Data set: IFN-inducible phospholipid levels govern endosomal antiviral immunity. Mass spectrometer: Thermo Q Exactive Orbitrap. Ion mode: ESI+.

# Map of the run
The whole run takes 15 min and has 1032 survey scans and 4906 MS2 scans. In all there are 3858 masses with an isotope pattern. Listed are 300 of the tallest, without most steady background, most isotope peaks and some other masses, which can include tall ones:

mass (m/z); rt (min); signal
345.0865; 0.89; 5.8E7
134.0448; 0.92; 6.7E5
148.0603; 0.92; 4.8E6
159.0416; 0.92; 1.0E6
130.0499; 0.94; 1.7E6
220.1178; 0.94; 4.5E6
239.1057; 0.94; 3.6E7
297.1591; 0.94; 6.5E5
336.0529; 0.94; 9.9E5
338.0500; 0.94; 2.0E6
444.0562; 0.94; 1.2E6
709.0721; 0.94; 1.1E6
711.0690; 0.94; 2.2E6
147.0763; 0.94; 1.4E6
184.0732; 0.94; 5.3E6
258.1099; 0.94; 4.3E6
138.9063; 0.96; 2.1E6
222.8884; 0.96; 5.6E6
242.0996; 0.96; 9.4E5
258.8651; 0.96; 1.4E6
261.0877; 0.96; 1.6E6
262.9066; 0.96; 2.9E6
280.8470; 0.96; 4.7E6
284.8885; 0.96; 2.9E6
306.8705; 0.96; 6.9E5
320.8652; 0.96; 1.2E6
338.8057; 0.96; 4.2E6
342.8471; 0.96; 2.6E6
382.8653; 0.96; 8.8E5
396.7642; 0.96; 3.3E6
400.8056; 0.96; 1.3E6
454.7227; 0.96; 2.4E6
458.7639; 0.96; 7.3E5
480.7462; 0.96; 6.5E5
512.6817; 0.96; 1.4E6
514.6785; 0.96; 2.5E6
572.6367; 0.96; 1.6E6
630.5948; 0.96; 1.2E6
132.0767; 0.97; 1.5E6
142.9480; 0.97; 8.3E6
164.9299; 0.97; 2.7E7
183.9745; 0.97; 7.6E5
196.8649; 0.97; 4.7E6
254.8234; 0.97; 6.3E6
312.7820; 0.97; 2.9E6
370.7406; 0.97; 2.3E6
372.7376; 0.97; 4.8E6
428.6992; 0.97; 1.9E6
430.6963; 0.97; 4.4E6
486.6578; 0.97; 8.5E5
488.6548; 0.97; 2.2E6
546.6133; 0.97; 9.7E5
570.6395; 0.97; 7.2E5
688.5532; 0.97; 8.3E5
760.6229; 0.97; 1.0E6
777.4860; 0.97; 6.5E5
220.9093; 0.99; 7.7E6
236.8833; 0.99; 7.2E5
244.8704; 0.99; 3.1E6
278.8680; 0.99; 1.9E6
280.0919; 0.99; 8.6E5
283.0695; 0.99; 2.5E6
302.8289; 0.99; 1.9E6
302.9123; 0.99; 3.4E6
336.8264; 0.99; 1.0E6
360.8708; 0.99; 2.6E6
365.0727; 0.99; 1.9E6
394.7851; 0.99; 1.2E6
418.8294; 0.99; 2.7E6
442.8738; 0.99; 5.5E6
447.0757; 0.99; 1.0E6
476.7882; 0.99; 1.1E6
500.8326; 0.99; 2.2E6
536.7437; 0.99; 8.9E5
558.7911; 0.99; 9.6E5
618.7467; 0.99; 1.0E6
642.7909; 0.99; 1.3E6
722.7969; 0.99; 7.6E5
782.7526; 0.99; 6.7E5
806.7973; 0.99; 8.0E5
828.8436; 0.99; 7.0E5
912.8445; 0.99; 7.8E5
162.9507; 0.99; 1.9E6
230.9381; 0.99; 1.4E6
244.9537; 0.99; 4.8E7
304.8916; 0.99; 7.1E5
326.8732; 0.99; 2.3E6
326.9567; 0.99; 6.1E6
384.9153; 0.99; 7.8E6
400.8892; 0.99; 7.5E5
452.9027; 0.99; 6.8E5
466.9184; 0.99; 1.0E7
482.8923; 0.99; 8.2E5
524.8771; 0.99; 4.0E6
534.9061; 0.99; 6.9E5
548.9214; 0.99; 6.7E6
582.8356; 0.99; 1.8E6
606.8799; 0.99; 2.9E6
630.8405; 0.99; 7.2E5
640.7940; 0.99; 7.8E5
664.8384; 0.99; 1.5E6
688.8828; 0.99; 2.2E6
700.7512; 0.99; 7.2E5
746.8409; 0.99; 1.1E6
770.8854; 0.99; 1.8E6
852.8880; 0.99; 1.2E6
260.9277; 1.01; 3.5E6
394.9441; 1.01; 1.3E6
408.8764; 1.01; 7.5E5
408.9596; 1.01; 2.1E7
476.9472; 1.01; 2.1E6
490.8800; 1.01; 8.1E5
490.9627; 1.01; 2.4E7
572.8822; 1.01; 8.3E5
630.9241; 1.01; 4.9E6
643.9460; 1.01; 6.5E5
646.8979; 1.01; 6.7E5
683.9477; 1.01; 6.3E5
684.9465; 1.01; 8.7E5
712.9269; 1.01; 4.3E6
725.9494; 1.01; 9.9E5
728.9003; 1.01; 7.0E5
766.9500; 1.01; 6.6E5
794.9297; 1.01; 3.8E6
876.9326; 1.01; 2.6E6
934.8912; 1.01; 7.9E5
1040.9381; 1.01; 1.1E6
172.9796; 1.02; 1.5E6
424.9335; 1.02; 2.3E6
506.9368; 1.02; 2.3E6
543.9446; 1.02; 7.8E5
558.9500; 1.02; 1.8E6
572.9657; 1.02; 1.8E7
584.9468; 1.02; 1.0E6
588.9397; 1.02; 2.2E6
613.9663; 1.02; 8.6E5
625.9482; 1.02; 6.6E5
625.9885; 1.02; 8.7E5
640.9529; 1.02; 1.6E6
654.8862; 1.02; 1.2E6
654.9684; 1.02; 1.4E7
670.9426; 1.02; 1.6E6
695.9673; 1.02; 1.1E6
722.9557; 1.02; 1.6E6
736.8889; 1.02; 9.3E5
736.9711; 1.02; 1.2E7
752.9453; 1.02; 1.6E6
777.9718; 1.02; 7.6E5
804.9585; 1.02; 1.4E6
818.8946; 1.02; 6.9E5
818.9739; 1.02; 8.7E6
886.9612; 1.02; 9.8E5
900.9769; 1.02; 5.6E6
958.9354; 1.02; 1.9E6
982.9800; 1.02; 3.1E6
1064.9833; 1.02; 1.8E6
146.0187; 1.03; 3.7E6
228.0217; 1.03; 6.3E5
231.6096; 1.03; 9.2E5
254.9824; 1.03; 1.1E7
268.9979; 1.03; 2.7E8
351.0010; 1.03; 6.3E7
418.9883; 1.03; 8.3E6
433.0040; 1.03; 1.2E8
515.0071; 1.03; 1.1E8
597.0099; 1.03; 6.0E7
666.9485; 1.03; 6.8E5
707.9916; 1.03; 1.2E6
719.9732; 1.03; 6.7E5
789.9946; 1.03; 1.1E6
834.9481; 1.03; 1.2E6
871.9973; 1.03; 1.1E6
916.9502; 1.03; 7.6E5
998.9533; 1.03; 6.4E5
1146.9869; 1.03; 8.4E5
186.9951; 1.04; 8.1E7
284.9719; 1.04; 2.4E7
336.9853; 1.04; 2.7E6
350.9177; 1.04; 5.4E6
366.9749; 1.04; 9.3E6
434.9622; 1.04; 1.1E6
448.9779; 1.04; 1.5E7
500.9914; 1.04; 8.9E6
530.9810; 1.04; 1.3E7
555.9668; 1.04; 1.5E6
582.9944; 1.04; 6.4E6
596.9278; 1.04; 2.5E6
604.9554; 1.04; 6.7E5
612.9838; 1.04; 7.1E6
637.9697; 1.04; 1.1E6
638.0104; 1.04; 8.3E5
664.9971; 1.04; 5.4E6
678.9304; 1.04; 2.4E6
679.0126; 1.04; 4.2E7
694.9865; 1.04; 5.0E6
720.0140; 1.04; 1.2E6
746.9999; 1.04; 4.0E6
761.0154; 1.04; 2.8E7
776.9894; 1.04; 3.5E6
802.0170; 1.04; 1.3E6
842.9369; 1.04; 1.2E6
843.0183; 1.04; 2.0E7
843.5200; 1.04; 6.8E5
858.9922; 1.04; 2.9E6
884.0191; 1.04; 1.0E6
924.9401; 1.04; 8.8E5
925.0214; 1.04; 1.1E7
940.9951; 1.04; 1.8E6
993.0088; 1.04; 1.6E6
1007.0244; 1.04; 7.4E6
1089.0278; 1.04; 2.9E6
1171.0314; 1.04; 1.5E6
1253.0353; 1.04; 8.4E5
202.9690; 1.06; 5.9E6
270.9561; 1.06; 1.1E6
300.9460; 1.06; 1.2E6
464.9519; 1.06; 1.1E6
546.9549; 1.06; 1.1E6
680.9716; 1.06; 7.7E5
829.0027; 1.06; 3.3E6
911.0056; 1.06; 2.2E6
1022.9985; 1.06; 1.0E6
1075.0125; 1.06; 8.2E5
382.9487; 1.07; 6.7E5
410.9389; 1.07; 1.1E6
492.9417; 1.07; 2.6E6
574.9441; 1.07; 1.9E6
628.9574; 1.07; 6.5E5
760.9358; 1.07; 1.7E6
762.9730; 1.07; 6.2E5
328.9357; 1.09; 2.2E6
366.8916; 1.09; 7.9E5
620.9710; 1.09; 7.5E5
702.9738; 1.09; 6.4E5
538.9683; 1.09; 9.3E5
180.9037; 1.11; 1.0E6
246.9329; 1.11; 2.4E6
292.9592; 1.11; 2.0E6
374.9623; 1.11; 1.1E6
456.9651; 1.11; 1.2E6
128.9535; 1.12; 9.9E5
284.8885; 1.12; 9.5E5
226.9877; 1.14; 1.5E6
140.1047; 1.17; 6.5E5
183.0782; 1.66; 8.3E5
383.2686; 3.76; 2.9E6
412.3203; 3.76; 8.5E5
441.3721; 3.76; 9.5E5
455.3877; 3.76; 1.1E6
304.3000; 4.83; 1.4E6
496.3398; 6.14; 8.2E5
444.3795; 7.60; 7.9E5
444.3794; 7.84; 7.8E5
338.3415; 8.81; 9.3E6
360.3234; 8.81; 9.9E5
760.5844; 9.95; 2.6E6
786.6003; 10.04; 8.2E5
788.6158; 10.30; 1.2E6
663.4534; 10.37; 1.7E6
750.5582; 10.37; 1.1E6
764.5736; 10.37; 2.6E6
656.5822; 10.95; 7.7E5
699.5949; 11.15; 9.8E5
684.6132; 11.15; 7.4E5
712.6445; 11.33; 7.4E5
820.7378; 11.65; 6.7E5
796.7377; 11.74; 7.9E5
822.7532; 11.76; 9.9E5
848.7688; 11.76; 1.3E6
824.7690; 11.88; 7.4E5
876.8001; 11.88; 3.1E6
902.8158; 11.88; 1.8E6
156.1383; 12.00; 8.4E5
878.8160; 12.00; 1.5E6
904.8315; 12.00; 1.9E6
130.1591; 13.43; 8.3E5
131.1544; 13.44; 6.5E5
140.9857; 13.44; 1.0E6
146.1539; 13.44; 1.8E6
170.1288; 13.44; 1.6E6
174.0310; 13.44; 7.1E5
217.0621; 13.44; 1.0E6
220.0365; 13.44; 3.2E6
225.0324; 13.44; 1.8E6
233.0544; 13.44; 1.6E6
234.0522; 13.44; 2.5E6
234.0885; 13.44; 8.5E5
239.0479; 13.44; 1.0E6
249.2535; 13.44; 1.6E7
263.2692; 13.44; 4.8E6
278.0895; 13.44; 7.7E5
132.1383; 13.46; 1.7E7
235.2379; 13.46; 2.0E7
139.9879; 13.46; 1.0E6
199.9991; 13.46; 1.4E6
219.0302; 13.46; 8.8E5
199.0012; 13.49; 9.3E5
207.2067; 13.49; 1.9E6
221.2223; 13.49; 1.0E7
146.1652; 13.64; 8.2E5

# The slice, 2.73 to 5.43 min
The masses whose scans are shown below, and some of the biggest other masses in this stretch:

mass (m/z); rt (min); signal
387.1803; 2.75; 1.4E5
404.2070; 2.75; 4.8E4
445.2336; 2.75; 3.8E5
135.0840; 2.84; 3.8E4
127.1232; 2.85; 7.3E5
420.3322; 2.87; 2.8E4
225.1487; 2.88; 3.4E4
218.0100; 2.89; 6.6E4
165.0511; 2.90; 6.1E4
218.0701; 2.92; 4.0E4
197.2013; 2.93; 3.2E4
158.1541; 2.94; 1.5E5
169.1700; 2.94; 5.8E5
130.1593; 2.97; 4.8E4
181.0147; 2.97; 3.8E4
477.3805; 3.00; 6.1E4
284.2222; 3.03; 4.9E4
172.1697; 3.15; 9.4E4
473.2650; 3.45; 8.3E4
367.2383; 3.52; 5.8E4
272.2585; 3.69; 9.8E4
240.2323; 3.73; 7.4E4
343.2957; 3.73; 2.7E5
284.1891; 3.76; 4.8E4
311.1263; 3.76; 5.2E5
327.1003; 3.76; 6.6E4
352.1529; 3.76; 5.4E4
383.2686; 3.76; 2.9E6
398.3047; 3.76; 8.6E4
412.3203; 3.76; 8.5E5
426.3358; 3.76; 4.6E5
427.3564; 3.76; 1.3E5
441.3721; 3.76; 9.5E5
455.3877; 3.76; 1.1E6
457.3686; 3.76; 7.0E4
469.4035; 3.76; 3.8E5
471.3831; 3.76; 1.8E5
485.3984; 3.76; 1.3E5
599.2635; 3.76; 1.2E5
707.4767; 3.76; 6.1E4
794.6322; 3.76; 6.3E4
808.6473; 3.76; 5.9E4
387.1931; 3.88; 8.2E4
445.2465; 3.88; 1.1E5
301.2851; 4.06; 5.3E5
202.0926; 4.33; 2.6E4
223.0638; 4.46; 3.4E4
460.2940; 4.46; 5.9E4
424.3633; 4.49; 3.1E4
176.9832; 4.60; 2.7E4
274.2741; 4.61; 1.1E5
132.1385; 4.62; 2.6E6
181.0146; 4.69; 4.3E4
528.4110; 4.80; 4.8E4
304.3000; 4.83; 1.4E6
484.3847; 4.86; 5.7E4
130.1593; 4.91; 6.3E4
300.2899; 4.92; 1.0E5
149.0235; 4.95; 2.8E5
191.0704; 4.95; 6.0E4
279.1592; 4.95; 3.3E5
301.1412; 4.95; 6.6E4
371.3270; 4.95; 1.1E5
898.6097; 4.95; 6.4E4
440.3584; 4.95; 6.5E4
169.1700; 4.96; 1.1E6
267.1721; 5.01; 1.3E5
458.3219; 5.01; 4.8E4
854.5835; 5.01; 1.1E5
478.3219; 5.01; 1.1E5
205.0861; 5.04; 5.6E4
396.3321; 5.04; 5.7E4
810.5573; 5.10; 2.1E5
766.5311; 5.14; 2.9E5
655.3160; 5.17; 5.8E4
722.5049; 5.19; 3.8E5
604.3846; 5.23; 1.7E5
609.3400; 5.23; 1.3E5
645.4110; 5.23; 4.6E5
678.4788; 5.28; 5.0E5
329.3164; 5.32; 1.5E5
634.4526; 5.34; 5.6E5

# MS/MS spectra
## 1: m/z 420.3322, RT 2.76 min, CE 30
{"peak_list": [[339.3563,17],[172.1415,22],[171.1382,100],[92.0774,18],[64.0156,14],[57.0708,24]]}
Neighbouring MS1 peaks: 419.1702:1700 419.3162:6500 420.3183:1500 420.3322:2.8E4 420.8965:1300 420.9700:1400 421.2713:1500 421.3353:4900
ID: [M+NH4]+ of C22H42O6; probably Triethylene glycol bis(2-ethylhexanoate), CCCCC(CC)C(=O)OCCOCCOCCOC(=O)C(CC)CCCC or a near isomer.
Ranked candidates for C22H42O6 [M+NH4]+:
  Triethylene glycol bis(2-ethylhexanoate), CCCCC(CC)C(=O)OCCOCCOCCOC(=O)C(CC)CCCC 0.42
  not listed 0.58
Peaks:
  57.0708 = C4H9+
  171.1382 = C10H19O2+

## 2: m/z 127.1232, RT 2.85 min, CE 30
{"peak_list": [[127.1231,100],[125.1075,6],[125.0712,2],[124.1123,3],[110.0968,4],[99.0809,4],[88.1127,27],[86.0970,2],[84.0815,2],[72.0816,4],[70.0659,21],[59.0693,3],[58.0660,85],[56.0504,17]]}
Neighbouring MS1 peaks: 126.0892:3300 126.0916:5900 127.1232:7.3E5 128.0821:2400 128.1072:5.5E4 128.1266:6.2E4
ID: C7H15N2+; most likely C7H14N2 as [M+H]+. No structure assigned.
Peaks:
  56.0504 = C3H6N+ (loss of C4H9N)
  58.0660 = C3H8N+ (loss of C4H7N)
  70.0659 = C4H8N+ (loss of C3H7N)
  72.0816 = C4H10N+ (loss of C3H5N)
  88.1127 = C5H14N+ (loss of C2HN)
  110.0968 = C7H12N+ (loss of NH3)
  127.1231 = precursor

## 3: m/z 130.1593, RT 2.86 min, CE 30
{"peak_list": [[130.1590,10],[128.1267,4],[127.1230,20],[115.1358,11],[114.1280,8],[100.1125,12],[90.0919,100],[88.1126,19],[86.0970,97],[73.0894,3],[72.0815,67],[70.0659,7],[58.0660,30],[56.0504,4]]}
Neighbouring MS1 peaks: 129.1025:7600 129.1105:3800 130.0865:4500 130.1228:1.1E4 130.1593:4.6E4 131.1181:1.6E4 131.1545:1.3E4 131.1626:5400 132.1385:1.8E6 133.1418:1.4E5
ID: The ion is C8H20N+. Class: Organonitrogen compounds.
Ranked candidates for C8H20N [M]+:
  diethyl-methyl-propylazanium, CCC[N+](C)(CC)CC 0.06
  Tetraethylammonium, CC[N+](CC)(CC)CC 0.04
  not listed 0.90
Peaks:
  58.0660 = C3H8N+ (loss of C5H12)
  72.0815 = C4H10N+ (loss of C4H10)
  86.0970 = C5H12N+ (loss of C3H8)
  88.1126 = C5H14N+ (loss of C3H6)
  100.1125 = C6H14N+ (loss of C2H6)
  114.1280 = C7H16N+ (loss of CH4)
  130.1590 = precursor

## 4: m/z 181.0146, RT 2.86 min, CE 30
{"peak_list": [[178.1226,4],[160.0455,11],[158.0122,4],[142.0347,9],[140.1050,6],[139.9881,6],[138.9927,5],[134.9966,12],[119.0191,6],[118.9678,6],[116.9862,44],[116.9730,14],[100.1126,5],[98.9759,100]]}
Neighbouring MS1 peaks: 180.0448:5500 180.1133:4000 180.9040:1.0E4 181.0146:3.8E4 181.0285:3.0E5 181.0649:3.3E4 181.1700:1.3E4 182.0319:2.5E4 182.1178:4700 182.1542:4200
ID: Reads as calcium adduct ion (CaC5H10O3Na+). The spectrum may be mixed.

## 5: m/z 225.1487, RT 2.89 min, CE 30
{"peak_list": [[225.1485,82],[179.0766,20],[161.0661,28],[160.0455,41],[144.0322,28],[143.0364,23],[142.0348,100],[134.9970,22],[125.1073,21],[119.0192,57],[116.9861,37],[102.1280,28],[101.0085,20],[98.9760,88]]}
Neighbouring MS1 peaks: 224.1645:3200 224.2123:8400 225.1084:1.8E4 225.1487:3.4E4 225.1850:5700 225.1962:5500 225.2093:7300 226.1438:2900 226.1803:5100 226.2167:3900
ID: Ion formula probably C13H21O3+. This spectrum alone may not be enough to confirm it. Some main peaks are unassigned, so the spectrum may be mixed. The spectrum may be mixed.

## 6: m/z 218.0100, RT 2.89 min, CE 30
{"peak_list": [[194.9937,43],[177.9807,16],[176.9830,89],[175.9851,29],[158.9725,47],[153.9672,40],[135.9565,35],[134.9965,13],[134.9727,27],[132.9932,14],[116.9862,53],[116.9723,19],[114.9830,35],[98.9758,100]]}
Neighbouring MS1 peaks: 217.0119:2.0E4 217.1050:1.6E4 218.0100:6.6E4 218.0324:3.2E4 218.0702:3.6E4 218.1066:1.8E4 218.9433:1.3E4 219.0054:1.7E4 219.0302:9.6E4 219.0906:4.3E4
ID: Reads as inorganic or metal-containing ion. The spectrum may be mixed.

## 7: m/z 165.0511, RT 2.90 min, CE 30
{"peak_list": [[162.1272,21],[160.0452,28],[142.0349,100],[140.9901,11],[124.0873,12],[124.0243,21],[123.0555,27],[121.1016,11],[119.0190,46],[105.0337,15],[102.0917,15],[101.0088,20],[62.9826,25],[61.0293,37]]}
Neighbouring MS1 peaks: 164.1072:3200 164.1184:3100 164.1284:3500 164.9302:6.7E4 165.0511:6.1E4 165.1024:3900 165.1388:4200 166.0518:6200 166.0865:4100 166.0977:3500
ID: Reads as magnesium adduct ion (MgC6H9N2O2+). This scan alone may not settle the call. The spectrum may be mixed.

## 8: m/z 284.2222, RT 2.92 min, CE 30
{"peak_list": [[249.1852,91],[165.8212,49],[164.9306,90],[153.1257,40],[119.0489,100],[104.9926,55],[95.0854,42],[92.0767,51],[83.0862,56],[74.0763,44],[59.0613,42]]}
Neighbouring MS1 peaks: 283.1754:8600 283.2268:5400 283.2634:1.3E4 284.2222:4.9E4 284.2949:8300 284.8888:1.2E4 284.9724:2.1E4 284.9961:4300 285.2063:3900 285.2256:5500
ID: Ion formula probably C16H30NO3+. This scan alone may not settle the call. Some main peaks are unassigned, so the spectrum may be mixed. The spectrum may be mixed.

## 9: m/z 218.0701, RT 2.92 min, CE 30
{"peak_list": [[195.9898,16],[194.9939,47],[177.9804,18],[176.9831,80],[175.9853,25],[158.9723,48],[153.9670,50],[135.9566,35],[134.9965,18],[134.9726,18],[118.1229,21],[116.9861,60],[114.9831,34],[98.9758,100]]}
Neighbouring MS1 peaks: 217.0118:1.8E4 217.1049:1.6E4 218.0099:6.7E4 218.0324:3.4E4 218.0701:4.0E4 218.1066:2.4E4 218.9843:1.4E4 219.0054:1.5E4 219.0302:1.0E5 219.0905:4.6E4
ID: No confident match or formula. The spectrum may be mixed.

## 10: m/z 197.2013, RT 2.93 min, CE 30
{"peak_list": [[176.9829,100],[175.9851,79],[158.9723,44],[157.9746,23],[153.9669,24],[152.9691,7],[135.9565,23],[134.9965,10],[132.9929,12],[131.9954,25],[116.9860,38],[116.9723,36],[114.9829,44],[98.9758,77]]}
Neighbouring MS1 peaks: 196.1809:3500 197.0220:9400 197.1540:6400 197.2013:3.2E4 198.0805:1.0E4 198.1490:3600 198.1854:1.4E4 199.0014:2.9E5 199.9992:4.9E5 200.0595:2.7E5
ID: Ion formula probably C12H25N2+. This spectrum alone may not be enough to confirm it. Some main peaks are unassigned, so the spectrum may be mixed.

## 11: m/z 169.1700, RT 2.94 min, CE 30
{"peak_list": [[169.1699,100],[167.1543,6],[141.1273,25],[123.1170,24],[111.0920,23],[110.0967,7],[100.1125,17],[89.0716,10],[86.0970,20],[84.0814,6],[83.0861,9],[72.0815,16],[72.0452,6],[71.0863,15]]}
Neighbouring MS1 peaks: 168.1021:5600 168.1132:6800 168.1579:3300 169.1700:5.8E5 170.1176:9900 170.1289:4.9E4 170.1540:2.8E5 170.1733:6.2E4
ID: Ion formula probably C10H21N2+.
Peaks:
  71.0863 = C5H11+ (loss of C5H10N2)
  72.0815 = C4H10N+ (loss of C6H11N)
  83.0861 = C6H11+ (loss of C4H10N2)
  84.0814 = C5H10N+ (loss of C5H11N)
  86.0970 = C5H12N+ (loss of C5H9N)
  100.1125 = C6H14N+ (loss of C4H7N)
  110.0967 = C7H12N+ (loss of C3H9N)
  111.0920 = C6H11N2+ (loss of C4H10)
  123.1170 = C9H15+ (loss of CH6N2)
  169.1699 = precursor

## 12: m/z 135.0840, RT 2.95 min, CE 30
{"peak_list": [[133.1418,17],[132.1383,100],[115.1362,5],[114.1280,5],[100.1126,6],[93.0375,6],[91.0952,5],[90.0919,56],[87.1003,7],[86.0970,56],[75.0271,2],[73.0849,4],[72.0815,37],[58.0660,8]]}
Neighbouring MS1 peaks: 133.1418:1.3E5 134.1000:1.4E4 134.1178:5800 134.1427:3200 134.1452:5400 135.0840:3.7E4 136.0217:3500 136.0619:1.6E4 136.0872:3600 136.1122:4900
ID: Unknown.

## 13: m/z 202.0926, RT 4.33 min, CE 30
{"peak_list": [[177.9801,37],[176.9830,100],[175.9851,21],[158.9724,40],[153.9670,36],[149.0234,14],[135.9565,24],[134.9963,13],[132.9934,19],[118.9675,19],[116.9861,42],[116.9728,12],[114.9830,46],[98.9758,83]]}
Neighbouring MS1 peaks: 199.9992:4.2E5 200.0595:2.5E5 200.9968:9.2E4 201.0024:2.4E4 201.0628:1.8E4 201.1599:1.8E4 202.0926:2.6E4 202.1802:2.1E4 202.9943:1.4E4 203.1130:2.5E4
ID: Not annotated. The spectrum may be mixed.

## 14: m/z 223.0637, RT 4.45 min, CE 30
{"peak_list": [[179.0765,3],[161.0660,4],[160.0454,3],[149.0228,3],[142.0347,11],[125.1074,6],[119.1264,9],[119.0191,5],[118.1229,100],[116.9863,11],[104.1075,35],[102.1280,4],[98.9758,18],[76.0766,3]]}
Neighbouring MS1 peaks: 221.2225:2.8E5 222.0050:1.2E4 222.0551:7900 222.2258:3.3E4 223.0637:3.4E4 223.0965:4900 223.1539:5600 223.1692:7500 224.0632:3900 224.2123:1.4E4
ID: Not annotated. The spectrum may be mixed.

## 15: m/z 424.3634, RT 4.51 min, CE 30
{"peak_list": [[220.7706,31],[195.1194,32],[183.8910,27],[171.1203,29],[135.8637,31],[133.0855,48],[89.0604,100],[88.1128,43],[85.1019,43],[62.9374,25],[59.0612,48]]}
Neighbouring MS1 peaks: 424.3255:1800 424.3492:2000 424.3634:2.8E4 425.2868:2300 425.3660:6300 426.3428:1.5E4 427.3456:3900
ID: Ion formula probably C22H50NO6+.
Peaks:
  85.1019 = C6H13+

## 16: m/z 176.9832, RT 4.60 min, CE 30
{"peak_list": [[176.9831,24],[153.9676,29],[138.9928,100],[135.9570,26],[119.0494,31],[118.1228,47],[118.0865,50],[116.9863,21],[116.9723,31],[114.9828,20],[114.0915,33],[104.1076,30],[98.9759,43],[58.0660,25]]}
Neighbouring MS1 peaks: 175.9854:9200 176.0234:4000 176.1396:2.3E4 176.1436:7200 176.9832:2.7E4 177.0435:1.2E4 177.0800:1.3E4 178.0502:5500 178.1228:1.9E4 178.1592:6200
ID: No annotation. The spectrum may be mixed.

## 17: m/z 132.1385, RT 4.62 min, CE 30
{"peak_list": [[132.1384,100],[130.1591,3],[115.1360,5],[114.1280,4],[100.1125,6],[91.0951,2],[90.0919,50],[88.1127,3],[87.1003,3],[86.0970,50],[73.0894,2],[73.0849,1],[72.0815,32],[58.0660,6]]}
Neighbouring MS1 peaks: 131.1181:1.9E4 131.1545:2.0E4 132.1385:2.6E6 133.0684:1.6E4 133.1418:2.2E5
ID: C7H18NO+; most likely C7H17NO as [M+H]+. No structure assigned. Class: Organonitrogen compounds.
Ranked candidates for C7H17NO [M+H]+:
  N-methyl-N-propylpropan-1-amine oxide, CCC[N+](C)([O-])CCC (in silico) 0.13
  not listed 0.87
Peaks:
  58.0660 = C3H8N+ (loss of C4H10O)
  72.0815 = C4H10N+ (loss of C3H8O)
  86.0970 = C5H12N+ (loss of C2H6O)
  88.1127 = C5H14N+ (loss of C2H4O)
  90.0919 = C4H12NO+ (loss of C3H6)
  100.1125 = C6H14N+ (loss of CH4O)
  114.1280 = C7H16N+ (loss of H2O)
  132.1384 = precursor

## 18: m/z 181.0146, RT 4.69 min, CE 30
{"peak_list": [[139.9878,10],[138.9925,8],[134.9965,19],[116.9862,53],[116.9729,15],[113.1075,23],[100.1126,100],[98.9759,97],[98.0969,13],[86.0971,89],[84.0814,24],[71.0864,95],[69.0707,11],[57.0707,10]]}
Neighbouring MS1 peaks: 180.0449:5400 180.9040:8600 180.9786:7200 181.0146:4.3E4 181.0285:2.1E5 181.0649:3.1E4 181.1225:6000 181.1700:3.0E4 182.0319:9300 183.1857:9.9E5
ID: No annotation. The spectrum may be mixed.

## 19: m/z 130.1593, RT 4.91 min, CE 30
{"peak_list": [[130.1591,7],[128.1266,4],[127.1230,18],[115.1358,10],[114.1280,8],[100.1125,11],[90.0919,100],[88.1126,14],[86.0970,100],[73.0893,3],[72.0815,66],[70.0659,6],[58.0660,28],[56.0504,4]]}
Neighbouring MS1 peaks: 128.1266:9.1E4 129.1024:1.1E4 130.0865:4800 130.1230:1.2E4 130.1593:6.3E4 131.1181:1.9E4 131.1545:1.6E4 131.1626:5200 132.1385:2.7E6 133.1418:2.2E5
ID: The ion is C8H20N+. Class: Organonitrogen compounds.
Ranked candidates for C8H20N [M]+:
  diethyl-methyl-propylazanium, CCC[N+](C)(CC)CC 0.06
  Tetraethylammonium, CC[N+](CC)(CC)CC 0.04
  not listed 0.90
Peaks:
  58.0660 = C3H8N+ (loss of C5H12)
  72.0815 = C4H10N+ (loss of C4H10)
  86.0970 = C5H12N+ (loss of C3H8)
  88.1126 = C5H14N+ (loss of C3H6)
  100.1125 = C6H14N+ (loss of C2H6)
  114.1280 = C7H16N+ (loss of CH4)
  130.1591 = precursor

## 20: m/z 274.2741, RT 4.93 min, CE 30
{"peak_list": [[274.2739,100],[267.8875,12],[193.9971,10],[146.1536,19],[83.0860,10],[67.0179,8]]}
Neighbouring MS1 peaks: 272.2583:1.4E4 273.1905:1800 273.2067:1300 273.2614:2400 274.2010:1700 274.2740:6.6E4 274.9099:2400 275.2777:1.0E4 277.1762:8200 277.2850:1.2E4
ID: The ion is C16H36NO2+. This scan alone may not settle the call.

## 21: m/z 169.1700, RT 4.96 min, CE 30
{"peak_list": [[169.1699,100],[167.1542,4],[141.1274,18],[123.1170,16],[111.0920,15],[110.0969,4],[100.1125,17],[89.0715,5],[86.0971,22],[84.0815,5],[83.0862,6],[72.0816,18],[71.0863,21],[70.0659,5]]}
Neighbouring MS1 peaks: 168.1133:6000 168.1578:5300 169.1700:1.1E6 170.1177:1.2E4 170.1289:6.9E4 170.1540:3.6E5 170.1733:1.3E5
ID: Ion formula probably C10H21N2+.
Peaks:
  70.0659 = C4H8N+ (loss of C6H13N)
  71.0863 = C5H11+ (loss of C5H10N2)
  72.0816 = C4H10N+ (loss of C6H11N)
  83.0862 = C6H11+ (loss of C4H10N2)
  84.0815 = C5H10N+ (loss of C5H11N)
  86.0971 = C5H12N+ (loss of C5H9N)
  100.1125 = C6H14N+ (loss of C4H7N)
  110.0969 = C7H12N+ (loss of C3H9N)
  111.0920 = C6H11N2+ (loss of C4H10)
  123.1170 = C9H15+ (loss of CH6N2)
  169.1699 = precursor

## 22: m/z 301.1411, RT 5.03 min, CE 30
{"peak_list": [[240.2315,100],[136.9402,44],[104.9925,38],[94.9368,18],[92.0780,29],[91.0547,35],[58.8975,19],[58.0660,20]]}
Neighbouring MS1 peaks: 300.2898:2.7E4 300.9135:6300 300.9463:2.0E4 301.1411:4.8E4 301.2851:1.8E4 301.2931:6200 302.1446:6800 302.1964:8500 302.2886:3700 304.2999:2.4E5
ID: The ion is C16H22NaO4+. This ion alone may not settle the call. Some main peaks are unassigned, so the spectrum may be mixed. The spectrum may be mixed.

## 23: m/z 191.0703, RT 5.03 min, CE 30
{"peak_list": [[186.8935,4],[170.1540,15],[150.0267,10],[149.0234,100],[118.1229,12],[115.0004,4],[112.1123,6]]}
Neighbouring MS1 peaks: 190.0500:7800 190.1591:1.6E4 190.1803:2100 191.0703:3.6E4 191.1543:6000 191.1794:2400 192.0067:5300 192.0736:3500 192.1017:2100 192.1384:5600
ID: Neutral losses: C3H6 to 149.0234. Small ions: 112.1123 C7H14N+.

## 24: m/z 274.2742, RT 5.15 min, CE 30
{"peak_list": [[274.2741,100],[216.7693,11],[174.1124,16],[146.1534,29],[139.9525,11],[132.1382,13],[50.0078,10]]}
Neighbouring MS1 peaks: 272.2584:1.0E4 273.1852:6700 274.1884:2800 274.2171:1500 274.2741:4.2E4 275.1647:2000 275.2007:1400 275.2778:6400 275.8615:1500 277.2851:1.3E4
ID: Ion formula probably C16H36NO2+.

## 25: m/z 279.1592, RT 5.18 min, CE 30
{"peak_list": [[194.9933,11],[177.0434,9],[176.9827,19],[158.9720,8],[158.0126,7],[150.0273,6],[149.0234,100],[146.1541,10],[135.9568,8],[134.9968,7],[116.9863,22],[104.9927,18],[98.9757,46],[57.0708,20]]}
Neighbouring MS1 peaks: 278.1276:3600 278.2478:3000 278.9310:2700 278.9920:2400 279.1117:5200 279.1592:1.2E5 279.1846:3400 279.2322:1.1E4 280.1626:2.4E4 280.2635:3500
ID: Ion formula probably C16H23O4+. This spectrum alone may not be enough to confirm it.
Peaks:
  57.0708 = C4H9+
  149.0234 = C8H5O3+

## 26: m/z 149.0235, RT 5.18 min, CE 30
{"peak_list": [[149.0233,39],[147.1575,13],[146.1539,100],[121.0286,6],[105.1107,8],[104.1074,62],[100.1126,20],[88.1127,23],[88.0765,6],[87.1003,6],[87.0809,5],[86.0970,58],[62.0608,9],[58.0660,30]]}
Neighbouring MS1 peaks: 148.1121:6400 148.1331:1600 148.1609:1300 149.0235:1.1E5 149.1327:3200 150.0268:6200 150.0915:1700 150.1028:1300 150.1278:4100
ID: Comes out with scan 25, which has this ion among its fragments, so it may be a piece broken off in the ion source. Going by this scan only: Small ions: 121.0286 C7H5O2+.

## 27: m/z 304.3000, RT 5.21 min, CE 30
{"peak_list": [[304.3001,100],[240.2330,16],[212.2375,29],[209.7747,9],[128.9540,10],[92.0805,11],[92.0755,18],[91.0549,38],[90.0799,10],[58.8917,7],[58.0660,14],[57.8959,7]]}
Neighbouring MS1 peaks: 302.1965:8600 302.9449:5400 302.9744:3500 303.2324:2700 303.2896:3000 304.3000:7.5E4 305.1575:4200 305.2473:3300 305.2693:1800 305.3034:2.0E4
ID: The ion is C21H38N+.

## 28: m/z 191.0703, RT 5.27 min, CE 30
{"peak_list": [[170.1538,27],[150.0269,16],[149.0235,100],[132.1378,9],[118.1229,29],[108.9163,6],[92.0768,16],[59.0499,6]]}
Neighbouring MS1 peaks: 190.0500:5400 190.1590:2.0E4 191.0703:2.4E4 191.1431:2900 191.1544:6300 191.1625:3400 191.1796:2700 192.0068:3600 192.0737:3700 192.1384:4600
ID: Neutral losses: C3H6 to 149.0235. Small ions: 149.0235 C8H5O3+. Commonly read as 149.0235 (phthalate), though other structures fit.

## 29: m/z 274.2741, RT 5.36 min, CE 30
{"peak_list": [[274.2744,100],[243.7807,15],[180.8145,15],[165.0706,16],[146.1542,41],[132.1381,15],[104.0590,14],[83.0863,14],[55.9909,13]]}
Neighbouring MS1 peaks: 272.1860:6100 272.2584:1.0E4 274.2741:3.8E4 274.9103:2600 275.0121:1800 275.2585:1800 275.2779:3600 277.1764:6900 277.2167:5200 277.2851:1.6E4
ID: Ion formula probably C16H36NO2+.

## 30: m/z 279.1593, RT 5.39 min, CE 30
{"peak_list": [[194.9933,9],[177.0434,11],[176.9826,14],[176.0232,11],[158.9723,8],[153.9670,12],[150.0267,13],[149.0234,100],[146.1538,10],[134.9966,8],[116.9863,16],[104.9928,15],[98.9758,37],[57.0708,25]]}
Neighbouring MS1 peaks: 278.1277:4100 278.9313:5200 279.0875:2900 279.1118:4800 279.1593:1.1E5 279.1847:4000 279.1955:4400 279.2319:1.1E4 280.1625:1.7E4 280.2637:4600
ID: Ion formula probably C16H23O4+. This spectrum alone may not be enough to confirm it. Some main peaks are unassigned, so the spectrum may be mixed.

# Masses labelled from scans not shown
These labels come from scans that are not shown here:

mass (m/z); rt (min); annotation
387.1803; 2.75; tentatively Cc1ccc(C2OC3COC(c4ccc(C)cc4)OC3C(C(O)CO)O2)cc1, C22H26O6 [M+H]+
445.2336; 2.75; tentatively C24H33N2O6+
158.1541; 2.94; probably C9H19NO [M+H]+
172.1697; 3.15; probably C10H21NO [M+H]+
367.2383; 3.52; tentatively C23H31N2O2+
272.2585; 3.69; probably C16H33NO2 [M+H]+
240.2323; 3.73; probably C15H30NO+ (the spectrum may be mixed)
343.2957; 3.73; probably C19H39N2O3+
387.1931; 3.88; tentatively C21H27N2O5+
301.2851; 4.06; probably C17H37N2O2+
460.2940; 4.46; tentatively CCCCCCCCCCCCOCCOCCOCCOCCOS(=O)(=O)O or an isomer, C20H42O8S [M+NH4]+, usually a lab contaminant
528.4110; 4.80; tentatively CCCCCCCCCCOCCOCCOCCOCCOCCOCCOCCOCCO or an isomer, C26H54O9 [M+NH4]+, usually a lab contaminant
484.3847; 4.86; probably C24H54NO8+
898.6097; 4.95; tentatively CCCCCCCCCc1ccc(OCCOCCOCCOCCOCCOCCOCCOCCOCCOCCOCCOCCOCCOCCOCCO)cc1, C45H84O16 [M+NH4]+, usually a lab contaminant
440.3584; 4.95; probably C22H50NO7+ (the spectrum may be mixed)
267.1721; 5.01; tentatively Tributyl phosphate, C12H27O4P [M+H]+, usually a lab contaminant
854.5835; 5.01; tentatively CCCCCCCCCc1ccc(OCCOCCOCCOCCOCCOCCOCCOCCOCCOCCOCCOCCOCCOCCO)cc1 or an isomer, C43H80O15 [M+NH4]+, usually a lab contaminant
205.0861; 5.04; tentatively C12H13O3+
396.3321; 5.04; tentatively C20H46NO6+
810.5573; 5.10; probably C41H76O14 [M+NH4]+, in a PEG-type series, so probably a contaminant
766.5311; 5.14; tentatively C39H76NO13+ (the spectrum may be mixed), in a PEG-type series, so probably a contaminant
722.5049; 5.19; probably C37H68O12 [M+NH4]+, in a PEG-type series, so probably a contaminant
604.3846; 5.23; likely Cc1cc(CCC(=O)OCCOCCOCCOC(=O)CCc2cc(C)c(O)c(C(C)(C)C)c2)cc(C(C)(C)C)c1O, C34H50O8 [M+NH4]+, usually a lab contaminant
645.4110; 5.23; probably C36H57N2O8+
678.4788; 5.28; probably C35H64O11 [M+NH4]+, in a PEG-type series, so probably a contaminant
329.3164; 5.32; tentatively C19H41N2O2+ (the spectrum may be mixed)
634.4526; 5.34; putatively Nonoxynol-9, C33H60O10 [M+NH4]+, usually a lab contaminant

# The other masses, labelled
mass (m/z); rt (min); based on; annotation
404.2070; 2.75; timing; probably [M+NH4]+ of the molecule that gives 387.1803 (C22H26O6)
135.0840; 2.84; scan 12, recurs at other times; not assigned (perhaps background, or a peak's tail)
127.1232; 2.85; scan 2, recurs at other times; probably C7H14N2 [M+H]+ (perhaps background, or a peak's tail)
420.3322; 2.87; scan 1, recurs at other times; likely Triethylene glycol bis(2-ethylhexanoate) or an isomer, C22H42O6 [M+NH4]+, usually a lab contaminant (perhaps background, or a peak's tail)
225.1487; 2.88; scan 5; tentatively C13H21O3+ (the spectrum may be mixed)
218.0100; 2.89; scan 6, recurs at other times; probably an inorganic or metal-containing ion (perhaps background, or a peak's tail)
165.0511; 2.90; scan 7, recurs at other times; probably a magnesium adduct ion (perhaps background, or a peak's tail)
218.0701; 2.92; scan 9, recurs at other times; not assigned (perhaps background, or a peak's tail)
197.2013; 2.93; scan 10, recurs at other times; tentatively C12H25N2+ (the spectrum may be mixed) (perhaps background, or a peak's tail)
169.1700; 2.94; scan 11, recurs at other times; tentatively C10H21N2+ (perhaps background, or a peak's tail)
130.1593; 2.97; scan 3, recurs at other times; C8H20N+ (perhaps background, or a peak's tail)
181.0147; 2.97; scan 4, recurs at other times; probably a calcium adduct ion (perhaps background, or a peak's tail)
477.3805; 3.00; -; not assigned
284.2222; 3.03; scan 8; tentatively C16H30NO3+ (the spectrum may be mixed)
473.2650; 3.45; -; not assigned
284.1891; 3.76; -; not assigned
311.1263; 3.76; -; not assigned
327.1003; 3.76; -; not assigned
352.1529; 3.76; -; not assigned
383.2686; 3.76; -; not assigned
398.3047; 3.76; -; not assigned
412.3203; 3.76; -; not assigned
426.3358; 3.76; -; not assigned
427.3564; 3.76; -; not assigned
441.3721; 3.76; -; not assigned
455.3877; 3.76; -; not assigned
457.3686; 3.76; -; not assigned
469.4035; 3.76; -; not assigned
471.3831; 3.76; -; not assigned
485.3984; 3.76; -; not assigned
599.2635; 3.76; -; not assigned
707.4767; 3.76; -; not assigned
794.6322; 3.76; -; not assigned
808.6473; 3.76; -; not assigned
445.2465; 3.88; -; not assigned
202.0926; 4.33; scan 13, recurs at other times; not assigned (perhaps background, or a peak's tail)
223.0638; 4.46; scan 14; not assigned
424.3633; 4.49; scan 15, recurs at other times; tentatively C22H50NO6+ (perhaps background, or a peak's tail)
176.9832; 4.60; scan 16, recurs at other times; not assigned (perhaps background, or a peak's tail)
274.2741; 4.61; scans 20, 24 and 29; probably C16H36NO2+
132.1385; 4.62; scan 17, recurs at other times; probably C7H17NO [M+H]+ (perhaps background, or a peak's tail)
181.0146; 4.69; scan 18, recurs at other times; not assigned (perhaps background, or a peak's tail)
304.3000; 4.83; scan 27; probably C21H38N+
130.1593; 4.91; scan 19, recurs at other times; C8H20N+ (perhaps background, or a peak's tail)
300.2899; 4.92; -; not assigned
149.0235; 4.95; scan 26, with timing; probably an in-source fragment of the molecule that gives 279.1592 (tentatively C16H23O4+)
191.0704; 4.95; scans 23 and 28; not assigned
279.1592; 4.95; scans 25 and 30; tentatively C16H23O4+
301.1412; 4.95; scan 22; probably C16H22NaO4+ (the spectrum may be mixed)
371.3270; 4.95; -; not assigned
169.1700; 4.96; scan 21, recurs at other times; tentatively C10H21N2+ (perhaps background, or a peak's tail)
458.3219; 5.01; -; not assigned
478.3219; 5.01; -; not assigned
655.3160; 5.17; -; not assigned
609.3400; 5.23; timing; probably [M+Na]+ of the molecule that gives 604.3846 (C34H50O8), usually a lab contaminant

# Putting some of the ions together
- At 2.75 min, 2 masses probably come from one molecule, tentatively Cc1ccc(C2OC3COC(c4ccc(C)cc4)OC3C(C(O)CO)O2)cc1 (C22H26O6): 387.1803 [M+H]+ and 404.2070 [M+NH4]+.
- At 5.23 min, 2 masses probably come from one molecule, likely Cc1cc(CCC(=O)OCCOCCOCCOC(=O)CCc2cc(C)c(O)c(C(C)(C)C)c2)cc(C(C)(C)C)c1O (C34H50O8), usually a lab contaminant: 604.3846 [M+NH4]+ and 609.3400 [M+Na]+.